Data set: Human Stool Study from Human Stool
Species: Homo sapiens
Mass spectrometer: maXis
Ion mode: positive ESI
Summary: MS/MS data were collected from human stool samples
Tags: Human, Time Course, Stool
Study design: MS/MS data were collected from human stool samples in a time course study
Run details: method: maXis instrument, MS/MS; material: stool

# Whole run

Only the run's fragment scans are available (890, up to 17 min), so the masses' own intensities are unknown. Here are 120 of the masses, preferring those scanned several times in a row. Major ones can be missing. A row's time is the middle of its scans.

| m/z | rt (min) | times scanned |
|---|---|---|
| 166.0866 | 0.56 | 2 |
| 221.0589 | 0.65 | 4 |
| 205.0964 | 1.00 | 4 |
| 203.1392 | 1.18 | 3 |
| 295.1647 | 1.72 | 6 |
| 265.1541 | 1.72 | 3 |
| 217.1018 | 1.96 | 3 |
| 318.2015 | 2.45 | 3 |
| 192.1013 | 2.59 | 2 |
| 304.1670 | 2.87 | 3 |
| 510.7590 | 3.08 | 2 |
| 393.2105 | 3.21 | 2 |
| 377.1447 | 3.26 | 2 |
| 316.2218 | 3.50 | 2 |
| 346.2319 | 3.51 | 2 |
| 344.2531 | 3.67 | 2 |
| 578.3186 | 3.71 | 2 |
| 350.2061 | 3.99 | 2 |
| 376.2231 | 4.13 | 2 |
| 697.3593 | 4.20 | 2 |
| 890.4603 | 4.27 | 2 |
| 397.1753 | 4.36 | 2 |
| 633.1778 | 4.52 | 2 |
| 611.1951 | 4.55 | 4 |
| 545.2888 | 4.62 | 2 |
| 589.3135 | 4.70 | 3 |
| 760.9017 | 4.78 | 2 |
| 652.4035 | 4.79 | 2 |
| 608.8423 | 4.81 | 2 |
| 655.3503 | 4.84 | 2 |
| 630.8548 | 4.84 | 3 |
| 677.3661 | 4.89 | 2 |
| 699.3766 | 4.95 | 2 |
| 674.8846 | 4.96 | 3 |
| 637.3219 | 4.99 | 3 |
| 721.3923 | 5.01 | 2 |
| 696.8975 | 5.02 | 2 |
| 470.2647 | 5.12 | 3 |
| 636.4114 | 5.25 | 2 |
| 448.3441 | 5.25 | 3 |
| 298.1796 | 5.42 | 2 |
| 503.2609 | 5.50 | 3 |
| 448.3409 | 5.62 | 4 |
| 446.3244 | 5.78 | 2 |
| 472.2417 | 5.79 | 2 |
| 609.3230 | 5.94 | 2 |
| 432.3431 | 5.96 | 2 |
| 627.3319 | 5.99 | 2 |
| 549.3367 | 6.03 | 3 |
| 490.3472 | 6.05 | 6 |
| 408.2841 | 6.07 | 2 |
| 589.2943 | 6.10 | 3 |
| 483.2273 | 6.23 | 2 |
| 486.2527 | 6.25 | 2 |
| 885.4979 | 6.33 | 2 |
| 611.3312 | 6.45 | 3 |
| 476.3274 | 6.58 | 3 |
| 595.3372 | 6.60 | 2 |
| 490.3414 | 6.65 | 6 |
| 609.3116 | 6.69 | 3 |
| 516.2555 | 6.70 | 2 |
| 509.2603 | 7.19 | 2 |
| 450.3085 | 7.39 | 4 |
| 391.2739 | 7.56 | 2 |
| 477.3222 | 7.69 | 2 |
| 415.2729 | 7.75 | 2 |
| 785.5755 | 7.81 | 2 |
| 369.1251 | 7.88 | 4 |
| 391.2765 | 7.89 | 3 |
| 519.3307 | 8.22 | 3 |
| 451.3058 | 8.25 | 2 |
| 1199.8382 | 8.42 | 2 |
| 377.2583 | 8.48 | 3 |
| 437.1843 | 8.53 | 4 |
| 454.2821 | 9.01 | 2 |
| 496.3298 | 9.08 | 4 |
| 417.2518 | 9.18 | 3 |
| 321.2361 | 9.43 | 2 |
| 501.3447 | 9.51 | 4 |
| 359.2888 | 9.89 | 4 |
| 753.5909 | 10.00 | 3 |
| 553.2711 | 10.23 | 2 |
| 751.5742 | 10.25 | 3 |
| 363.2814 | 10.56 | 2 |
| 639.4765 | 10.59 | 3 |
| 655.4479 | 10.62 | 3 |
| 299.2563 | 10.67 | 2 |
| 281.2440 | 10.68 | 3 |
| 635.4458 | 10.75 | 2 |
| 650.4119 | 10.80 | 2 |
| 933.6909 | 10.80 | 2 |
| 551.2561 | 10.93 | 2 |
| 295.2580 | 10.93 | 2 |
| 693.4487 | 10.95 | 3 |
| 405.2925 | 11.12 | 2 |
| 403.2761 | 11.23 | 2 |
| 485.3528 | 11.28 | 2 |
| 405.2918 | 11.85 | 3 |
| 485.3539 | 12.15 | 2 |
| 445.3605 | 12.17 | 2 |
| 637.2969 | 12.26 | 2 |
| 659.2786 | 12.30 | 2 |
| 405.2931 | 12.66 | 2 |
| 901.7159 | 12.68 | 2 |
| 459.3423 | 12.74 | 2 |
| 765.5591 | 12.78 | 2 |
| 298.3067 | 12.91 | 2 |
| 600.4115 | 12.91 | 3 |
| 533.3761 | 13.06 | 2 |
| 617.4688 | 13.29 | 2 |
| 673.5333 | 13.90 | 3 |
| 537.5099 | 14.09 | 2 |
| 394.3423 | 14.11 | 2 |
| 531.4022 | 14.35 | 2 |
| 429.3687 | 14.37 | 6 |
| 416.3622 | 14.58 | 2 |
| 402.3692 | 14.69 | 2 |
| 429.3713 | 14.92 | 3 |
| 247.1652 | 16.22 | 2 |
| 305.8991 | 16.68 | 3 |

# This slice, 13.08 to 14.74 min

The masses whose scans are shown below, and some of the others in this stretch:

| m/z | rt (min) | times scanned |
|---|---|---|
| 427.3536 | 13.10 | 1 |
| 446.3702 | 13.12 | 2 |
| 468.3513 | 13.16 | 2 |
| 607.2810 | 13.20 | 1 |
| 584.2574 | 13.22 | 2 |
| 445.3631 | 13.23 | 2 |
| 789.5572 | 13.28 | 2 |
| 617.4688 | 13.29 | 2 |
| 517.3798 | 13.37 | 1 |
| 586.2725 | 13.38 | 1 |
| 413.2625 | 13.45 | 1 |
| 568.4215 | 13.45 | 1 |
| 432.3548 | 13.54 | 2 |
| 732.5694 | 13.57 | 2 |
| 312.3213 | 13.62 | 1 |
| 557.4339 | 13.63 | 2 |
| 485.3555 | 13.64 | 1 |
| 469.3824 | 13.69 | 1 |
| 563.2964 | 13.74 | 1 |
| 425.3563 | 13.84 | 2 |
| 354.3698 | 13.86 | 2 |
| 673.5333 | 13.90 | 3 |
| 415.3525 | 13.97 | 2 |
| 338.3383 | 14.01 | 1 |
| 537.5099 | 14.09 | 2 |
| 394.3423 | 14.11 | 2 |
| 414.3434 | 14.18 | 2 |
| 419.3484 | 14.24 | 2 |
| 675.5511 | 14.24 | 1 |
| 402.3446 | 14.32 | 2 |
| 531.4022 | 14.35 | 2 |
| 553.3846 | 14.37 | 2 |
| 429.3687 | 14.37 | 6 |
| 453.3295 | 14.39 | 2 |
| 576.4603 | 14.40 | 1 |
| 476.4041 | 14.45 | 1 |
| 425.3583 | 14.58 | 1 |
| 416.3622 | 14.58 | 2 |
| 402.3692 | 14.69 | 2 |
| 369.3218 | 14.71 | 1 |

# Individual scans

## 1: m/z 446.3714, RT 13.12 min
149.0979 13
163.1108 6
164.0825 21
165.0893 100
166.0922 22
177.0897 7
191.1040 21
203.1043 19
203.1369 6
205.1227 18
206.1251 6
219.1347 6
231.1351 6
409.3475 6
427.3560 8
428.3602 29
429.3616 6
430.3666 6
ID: Ion formula probably C29H49O3+. The selected precursor is its M+1 isotope peak.

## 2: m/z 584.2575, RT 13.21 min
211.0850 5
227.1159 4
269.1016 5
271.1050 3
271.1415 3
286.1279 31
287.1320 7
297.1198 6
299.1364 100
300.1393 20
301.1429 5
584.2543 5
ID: Candidate ion formulas, none certain: C24H42NO15+, score 0.15. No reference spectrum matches.

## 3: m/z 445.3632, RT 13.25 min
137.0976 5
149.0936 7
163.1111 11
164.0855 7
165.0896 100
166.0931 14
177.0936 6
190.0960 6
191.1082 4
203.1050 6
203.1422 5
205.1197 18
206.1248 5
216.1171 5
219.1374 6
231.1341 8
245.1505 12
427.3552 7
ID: Ion formula probably C29H49O3+. Class: Prenol lipids.
Fragment ions: 137.0976 C9H13O+ | 163.1111 C11H15O+ | 165.0896 C10H13O2+ | 191.1082 C12H15O2+ | 203.1050 C13H15O2+ | 203.1422 C14H19O+ | 219.1374 C14H19O2+ | 427.3552 C29H47O2+

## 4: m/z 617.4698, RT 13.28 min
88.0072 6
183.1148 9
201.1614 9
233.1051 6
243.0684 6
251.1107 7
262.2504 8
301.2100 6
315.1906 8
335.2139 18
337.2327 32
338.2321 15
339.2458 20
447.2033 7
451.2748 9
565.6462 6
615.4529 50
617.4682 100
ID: Ion formula probably C36H66NaO6+. This scan alone may not settle the call.

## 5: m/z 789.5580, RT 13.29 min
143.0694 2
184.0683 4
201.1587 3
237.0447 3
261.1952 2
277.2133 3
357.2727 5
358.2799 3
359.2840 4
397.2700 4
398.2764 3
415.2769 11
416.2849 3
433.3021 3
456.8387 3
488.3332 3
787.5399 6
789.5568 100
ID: Ion formula probably C48H78NaO7+. This scan alone may not settle the call.

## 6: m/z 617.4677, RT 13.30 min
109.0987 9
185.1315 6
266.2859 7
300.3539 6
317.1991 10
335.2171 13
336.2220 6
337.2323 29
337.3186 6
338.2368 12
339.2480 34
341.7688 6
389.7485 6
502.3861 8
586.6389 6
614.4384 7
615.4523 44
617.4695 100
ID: Ion formula probably C36H66NaO6+. This scan alone may not settle the call.

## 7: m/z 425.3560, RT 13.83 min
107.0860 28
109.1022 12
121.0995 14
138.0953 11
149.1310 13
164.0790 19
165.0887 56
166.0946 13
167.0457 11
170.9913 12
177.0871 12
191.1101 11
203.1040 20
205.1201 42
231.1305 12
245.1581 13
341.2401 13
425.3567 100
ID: Fragments with one fitting formula: 109.1022 C8H13+. Formula: undetermined. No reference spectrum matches.

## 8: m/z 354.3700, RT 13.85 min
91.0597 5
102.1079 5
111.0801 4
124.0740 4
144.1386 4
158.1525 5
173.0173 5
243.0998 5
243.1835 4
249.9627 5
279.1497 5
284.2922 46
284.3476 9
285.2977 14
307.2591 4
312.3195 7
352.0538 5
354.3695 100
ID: Likely formula C23H47NO ([M+H]+, ion C23H48NO+).

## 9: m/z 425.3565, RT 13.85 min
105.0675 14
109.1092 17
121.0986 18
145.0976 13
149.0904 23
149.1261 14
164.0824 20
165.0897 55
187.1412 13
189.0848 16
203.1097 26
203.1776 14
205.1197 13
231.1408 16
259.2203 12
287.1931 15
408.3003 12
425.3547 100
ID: Fragments with one fitting formula: 149.0904 C5H13N2O3+. Formula: undetermined. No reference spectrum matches.

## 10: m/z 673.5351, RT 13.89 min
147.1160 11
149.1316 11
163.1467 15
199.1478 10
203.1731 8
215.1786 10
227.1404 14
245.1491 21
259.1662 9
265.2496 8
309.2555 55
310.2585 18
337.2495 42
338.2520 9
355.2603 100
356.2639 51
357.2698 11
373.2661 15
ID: Likely formula C42H72O6 ([M+H]+, ion C42H73O6+).
Possible structures for C42H72O6 [M+H]+ (probability): 9% CCCCCCC(O)CCCCCCCCCCC(=O)OC1CCC2(C)C(CCC3C2CC(=O)C2(C)C(C(C)CCC(=O)O)CCC32)C1 (in silico) | 7% CCCCCCCCC=CCCCCCCCC(=O)OC1CCC2(C)C(C1)CC(O)C1C2CC(O)C2(C)C(C(C)CCC(=O)O)CCC12 | 84% none of these
Fragment ions: 147.1160 C11H15+ | 149.1316 C11H17+ | 163.1467 C12H19+ | 199.1478 C15H19+ | 215.1786 C16H23+ | 227.1404 C16H19O+ | 265.2496 C18H33O+ | 309.2555 C23H33+ | 337.2495 C24H33O+ | 355.2603 C24H35O2+

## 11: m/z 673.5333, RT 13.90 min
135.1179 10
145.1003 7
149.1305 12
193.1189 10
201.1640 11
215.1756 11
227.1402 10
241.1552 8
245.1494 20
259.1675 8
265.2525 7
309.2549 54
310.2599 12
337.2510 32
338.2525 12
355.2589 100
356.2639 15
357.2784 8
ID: Ion formula probably C42H73O6+. This scan alone may not settle the call. Some main peaks are unassigned, so the spectrum may be mixed.

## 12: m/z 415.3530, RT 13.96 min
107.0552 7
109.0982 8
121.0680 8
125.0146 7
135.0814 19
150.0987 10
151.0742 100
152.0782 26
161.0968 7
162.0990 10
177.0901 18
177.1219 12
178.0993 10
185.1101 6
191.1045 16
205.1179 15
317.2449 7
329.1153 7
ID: Ion formula probably C28H47O2+. This scan alone may not settle the call.
Fragment ions: 135.0814 C9H11O+ | 151.0742 C9H11O2+ | 161.0968 C11H13O+ | 177.0901 C11H13O2+ | 191.1045 C12H15O2+ | 317.2449 C21H33O2+

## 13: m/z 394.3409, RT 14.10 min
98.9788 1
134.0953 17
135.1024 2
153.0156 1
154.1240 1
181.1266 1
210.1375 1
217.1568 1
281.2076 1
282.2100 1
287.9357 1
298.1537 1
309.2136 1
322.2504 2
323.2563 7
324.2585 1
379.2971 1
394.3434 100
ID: Candidate ion formulas, none certain: C23H44N3O2+, score 0.18. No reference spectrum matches.

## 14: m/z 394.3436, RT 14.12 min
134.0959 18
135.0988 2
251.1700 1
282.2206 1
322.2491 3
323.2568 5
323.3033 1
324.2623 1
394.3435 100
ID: Tentatively DODPA, CC(C)(C)CC(C)(C)c1ccc(Nc2ccc(C(C)(C)CC(C)(C)C)cc2)cc1 or a related isomer (C28H43N, [M+H]+). This scan alone may not settle the call.
Possible structures for C28H43N [M+H]+ (probability): 42% DODPA, CC(C)(C)CC(C)(C)c1ccc(Nc2ccc(C(C)(C)CC(C)(C)C)cc2)cc1 | 4% CCC(C)CC(C)(C)c1ccc(Nc2ccc(C(C)(C)CC(C)(C)C)cc2)cc1 | 54% none of these
Fragment ions: 134.0959 C9H12N+ | 282.2206 C20H28N+ | 394.3435 C28H44N+ (precursor)

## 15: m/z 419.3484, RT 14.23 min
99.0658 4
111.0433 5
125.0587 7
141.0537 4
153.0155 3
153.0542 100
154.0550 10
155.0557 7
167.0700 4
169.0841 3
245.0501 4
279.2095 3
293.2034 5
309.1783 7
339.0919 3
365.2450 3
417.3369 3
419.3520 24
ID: Likely formula C27H46O3 ([M+H]+, ion C27H47O3+). This scan alone may not settle the call.
Fragment ions: 111.0433 C6H7O2+ | 125.0587 C7H9O2+ | 141.0537 C7H9O3+ | 153.0542 C8H9O3+ | 419.3520 C27H47O3+ (precursor)

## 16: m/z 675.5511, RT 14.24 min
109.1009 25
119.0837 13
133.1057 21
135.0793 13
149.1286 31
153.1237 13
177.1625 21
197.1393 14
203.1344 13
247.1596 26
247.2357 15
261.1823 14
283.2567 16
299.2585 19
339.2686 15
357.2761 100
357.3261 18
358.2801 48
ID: Likely formula C42H74O6 ([M+H]+, ion C42H75O6+). This scan alone may not settle the call.
Possible structures for C42H74O6 [M+H]+ (probability): 7% CCCCCCC(O)CCCCCCCCCCC(=O)OC1CCC2(C)C(CCC3C2CC(O)C2(C)C(C(C)CCC(=O)O)CCC32)C1 (in silico) | 5% CCCCCCC(O)CCCCCCCCCCC(=O)OC1CCC2(C)C(C1)CC(O)C1C2CCC2(C)C(C(C)CCC(=O)O)CCC12 (in silico) | 88% none of these
Fragment ions: 109.1009 C8H13+ | 119.0837 C9H11+ | 135.0793 C9H11O+ | 177.1625 C13H21+ | 261.1823 C17H25O2+ | 299.2585 C18H35O3+ | 339.2686 C24H35O+ | 357.2761 C24H37O2+

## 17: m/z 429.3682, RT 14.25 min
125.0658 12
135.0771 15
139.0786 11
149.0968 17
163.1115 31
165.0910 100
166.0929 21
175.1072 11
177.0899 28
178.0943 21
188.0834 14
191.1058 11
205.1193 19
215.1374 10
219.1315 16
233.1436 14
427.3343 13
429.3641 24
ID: Ion formula C29H49O2+; adduct and structure open. This scan alone may not settle the call.

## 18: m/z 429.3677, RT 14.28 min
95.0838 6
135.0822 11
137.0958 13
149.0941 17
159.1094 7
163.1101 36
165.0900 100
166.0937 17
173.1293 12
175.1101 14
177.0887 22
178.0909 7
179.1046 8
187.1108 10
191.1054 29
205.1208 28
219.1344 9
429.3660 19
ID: Ion formula C29H49O2+; adduct and structure open. This scan alone may not settle the call.
Fragment ions: 95.0838 C7H11+ | 135.0822 C9H11O+ | 137.0958 C9H13O+ | 163.1101 C11H15O+ | 165.0900 C10H13O2+ | 175.1101 C12H15O+ | 179.1046 C11H15O2+ | 187.1108 C13H15O+ | 191.1054 C12H15O2+ | 205.1208 C13H17O2+

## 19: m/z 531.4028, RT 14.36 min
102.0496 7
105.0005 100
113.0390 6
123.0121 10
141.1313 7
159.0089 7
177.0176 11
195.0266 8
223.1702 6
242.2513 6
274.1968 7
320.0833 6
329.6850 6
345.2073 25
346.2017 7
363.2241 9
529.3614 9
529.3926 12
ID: Ion formula probably C30H59O5S+.
Possible structures for C30H58O5S [M+H]+ (probability): 39% Didodecyl 3,3'-sulphinylbispropionate, CCCCCCCCCCCCOC(=O)CC[S+]([O-])CCC(=O)OCCCCCCCCCCCC | 61% none of these
Fragment ions: 105.0005 C3H5O2S+ | 113.0390 C9H5+ | 123.0121 C3H7O3S+ | 223.1702 C14H23O2+ | 345.2073 C18H33O4S+ | 363.2241 C18H35O5S+

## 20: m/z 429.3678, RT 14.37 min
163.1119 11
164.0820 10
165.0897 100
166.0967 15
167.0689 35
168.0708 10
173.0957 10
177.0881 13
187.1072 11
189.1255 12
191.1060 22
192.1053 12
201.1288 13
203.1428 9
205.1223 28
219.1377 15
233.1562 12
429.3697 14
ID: Ion formula probably C29H49O2+. This scan alone may not settle the call.
Fragment ions: 163.1119 C11H15O+ | 165.0897 C10H13O2+ | 173.0957 C12H13O+ | 189.1255 C13H17O+ | 191.1060 C12H15O2+ | 201.1288 C14H17O+ | 203.1428 C14H19O+ | 205.1223 C13H17O2+ | 219.1377 C14H19O2+ | 233.1562 C15H21O2+ | 429.3697 C29H49O2+ (precursor)

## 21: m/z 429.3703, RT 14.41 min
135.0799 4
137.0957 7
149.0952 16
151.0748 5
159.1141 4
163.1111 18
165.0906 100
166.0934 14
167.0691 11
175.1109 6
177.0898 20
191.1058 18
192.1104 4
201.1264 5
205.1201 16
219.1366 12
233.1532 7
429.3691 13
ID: Ion formula C29H49O2+; adduct and structure open. Class: Prenol lipids.
Possible structures (probability): 12% Cc1c(C)c2c(c(C)c1O)C=CC(C)(CCCC(C)CCCC(C)CCCC(C)C)O2 as [M+H]+ | 9% Tocopherylquinone, CC1=C(C)C(=O)C(CCC(C)(O)CCCC(C)CCCC(C)CCCC(C)C)=C(C)C1=O as [M+H-H2O]+ | 4% Cc1c(C)c2c(c(C)c1O)CCC(C)(CCCC(C)CCCC(C)CCCC(C)(C)O)O2 as [M+H-H2O]+ | 3% 13-hydroxy-alpha-tocopherol, Cc1c(C)c2c(c(C)c1O)CCC(C)(CCCC(C)CCCC(C)CCCC(C)CO)O2 as [M+H-H2O]+ | 72% none of these
Fragment ions: 135.0799 C9H11O+ | 137.0957 C9H13O+ | 149.0952 C10H13O+ | 151.0748 C9H11O2+ | 163.1111 C11H15O+ | 165.0906 C10H13O2+ | 175.1109 C12H15O+ | 177.0898 C11H13O2+ | 191.1058 C12H15O2+ | 201.1264 C14H17O+ | 205.1201 C13H17O2+ | 219.1366 C14H19O2+ | 233.1532 C15H21O2+ | 429.3691 C29H49O2+ (precursor)

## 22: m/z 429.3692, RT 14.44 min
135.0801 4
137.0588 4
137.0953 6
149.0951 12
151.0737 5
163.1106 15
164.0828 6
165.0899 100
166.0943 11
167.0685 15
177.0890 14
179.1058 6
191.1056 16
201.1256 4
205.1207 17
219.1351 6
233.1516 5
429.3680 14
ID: Ion formula C29H49O2+; adduct and structure open.
Possible structures for C29H48O2 [M+H]+ (probability): 26% Cc1c(C)c2c(c(C)c1O)CCC(C)(C=CCC(C)CCCC(C)CCCC(C)C)O2 | 74% none of these
Fragment ions: 137.0588 C8H9O2+ | 137.0953 C9H13O+ | 149.0951 C10H13O+ | 151.0737 C9H11O2+ | 163.1106 C11H15O+ | 165.0899 C10H13O2+ | 177.0890 C11H13O2+ | 179.1058 C11H15O2+ | 191.1056 C12H15O2+ | 205.1207 C13H17O2+ | 233.1516 C15H21O2+ | 429.3680 C29H49O2+ (precursor)

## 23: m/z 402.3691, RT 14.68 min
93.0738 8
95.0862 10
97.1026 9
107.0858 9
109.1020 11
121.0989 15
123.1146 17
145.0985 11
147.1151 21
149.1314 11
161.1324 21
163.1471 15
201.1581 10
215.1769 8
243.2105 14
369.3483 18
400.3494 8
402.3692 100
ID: Fragments with one fitting formula: 109.1020 C8H13+, 97.1026 C7H13+, 95.0862 C7H11+. Candidate ion formulas, none certain: C22H48N3O3+, score 0.20; C27H48NO+, score 0.15. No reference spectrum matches.

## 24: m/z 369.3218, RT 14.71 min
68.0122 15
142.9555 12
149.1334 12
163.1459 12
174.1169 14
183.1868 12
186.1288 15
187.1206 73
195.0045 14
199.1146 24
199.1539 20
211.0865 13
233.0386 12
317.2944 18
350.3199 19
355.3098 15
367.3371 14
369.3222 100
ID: Ion formula probably C25H41N2+. This scan alone may not settle the call. Some main peaks are unassigned, so the spectrum may be mixed.

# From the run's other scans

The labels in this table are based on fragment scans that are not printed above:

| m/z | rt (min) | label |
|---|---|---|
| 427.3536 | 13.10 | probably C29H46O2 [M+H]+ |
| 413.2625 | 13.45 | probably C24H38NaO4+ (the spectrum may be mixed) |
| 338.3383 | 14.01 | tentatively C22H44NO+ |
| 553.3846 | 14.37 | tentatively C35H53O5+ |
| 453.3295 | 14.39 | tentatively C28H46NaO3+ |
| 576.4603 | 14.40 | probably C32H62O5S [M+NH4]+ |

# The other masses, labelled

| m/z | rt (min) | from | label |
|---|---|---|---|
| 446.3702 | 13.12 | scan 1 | perhaps an isotope peak of C29H49O3+ |
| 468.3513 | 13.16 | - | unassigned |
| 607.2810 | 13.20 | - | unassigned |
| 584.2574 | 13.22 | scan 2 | unassigned |
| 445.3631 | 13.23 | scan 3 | tentatively C29H49O3+ |
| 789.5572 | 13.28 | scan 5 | tentatively C48H78NaO7+ |
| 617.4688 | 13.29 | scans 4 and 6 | tentatively C36H66NaO6+ |
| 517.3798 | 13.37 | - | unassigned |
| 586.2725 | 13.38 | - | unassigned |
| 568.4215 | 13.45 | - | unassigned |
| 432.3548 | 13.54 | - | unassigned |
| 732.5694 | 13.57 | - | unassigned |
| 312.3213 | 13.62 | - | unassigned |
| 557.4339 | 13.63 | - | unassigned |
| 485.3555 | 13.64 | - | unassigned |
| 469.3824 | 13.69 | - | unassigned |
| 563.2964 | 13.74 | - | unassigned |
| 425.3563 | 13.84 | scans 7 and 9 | unassigned |
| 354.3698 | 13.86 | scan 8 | probably C23H47NO [M+H]+ |
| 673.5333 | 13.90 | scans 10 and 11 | probably C42H72O6 [M+H]+ |
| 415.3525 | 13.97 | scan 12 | tentatively C28H47O2+ |
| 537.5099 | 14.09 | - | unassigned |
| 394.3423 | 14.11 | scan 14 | tentatively DODPA or an isomer, C28H43N [M+H]+, usually a lab contaminant |
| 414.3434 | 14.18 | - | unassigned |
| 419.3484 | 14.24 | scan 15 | probably C27H46O3 [M+H]+ |
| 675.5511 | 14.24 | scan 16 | probably C42H74O6 [M+H]+ |
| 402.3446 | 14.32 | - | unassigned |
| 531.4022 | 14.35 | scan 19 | tentatively C30H59O5S+ |
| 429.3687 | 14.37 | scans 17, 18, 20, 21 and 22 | probably C29H49O2+ |
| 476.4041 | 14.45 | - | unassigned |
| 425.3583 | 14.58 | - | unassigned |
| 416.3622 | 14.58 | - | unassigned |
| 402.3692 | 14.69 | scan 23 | unassigned |
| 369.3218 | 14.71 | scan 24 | tentatively C25H41N2+ (the spectrum may be mixed) |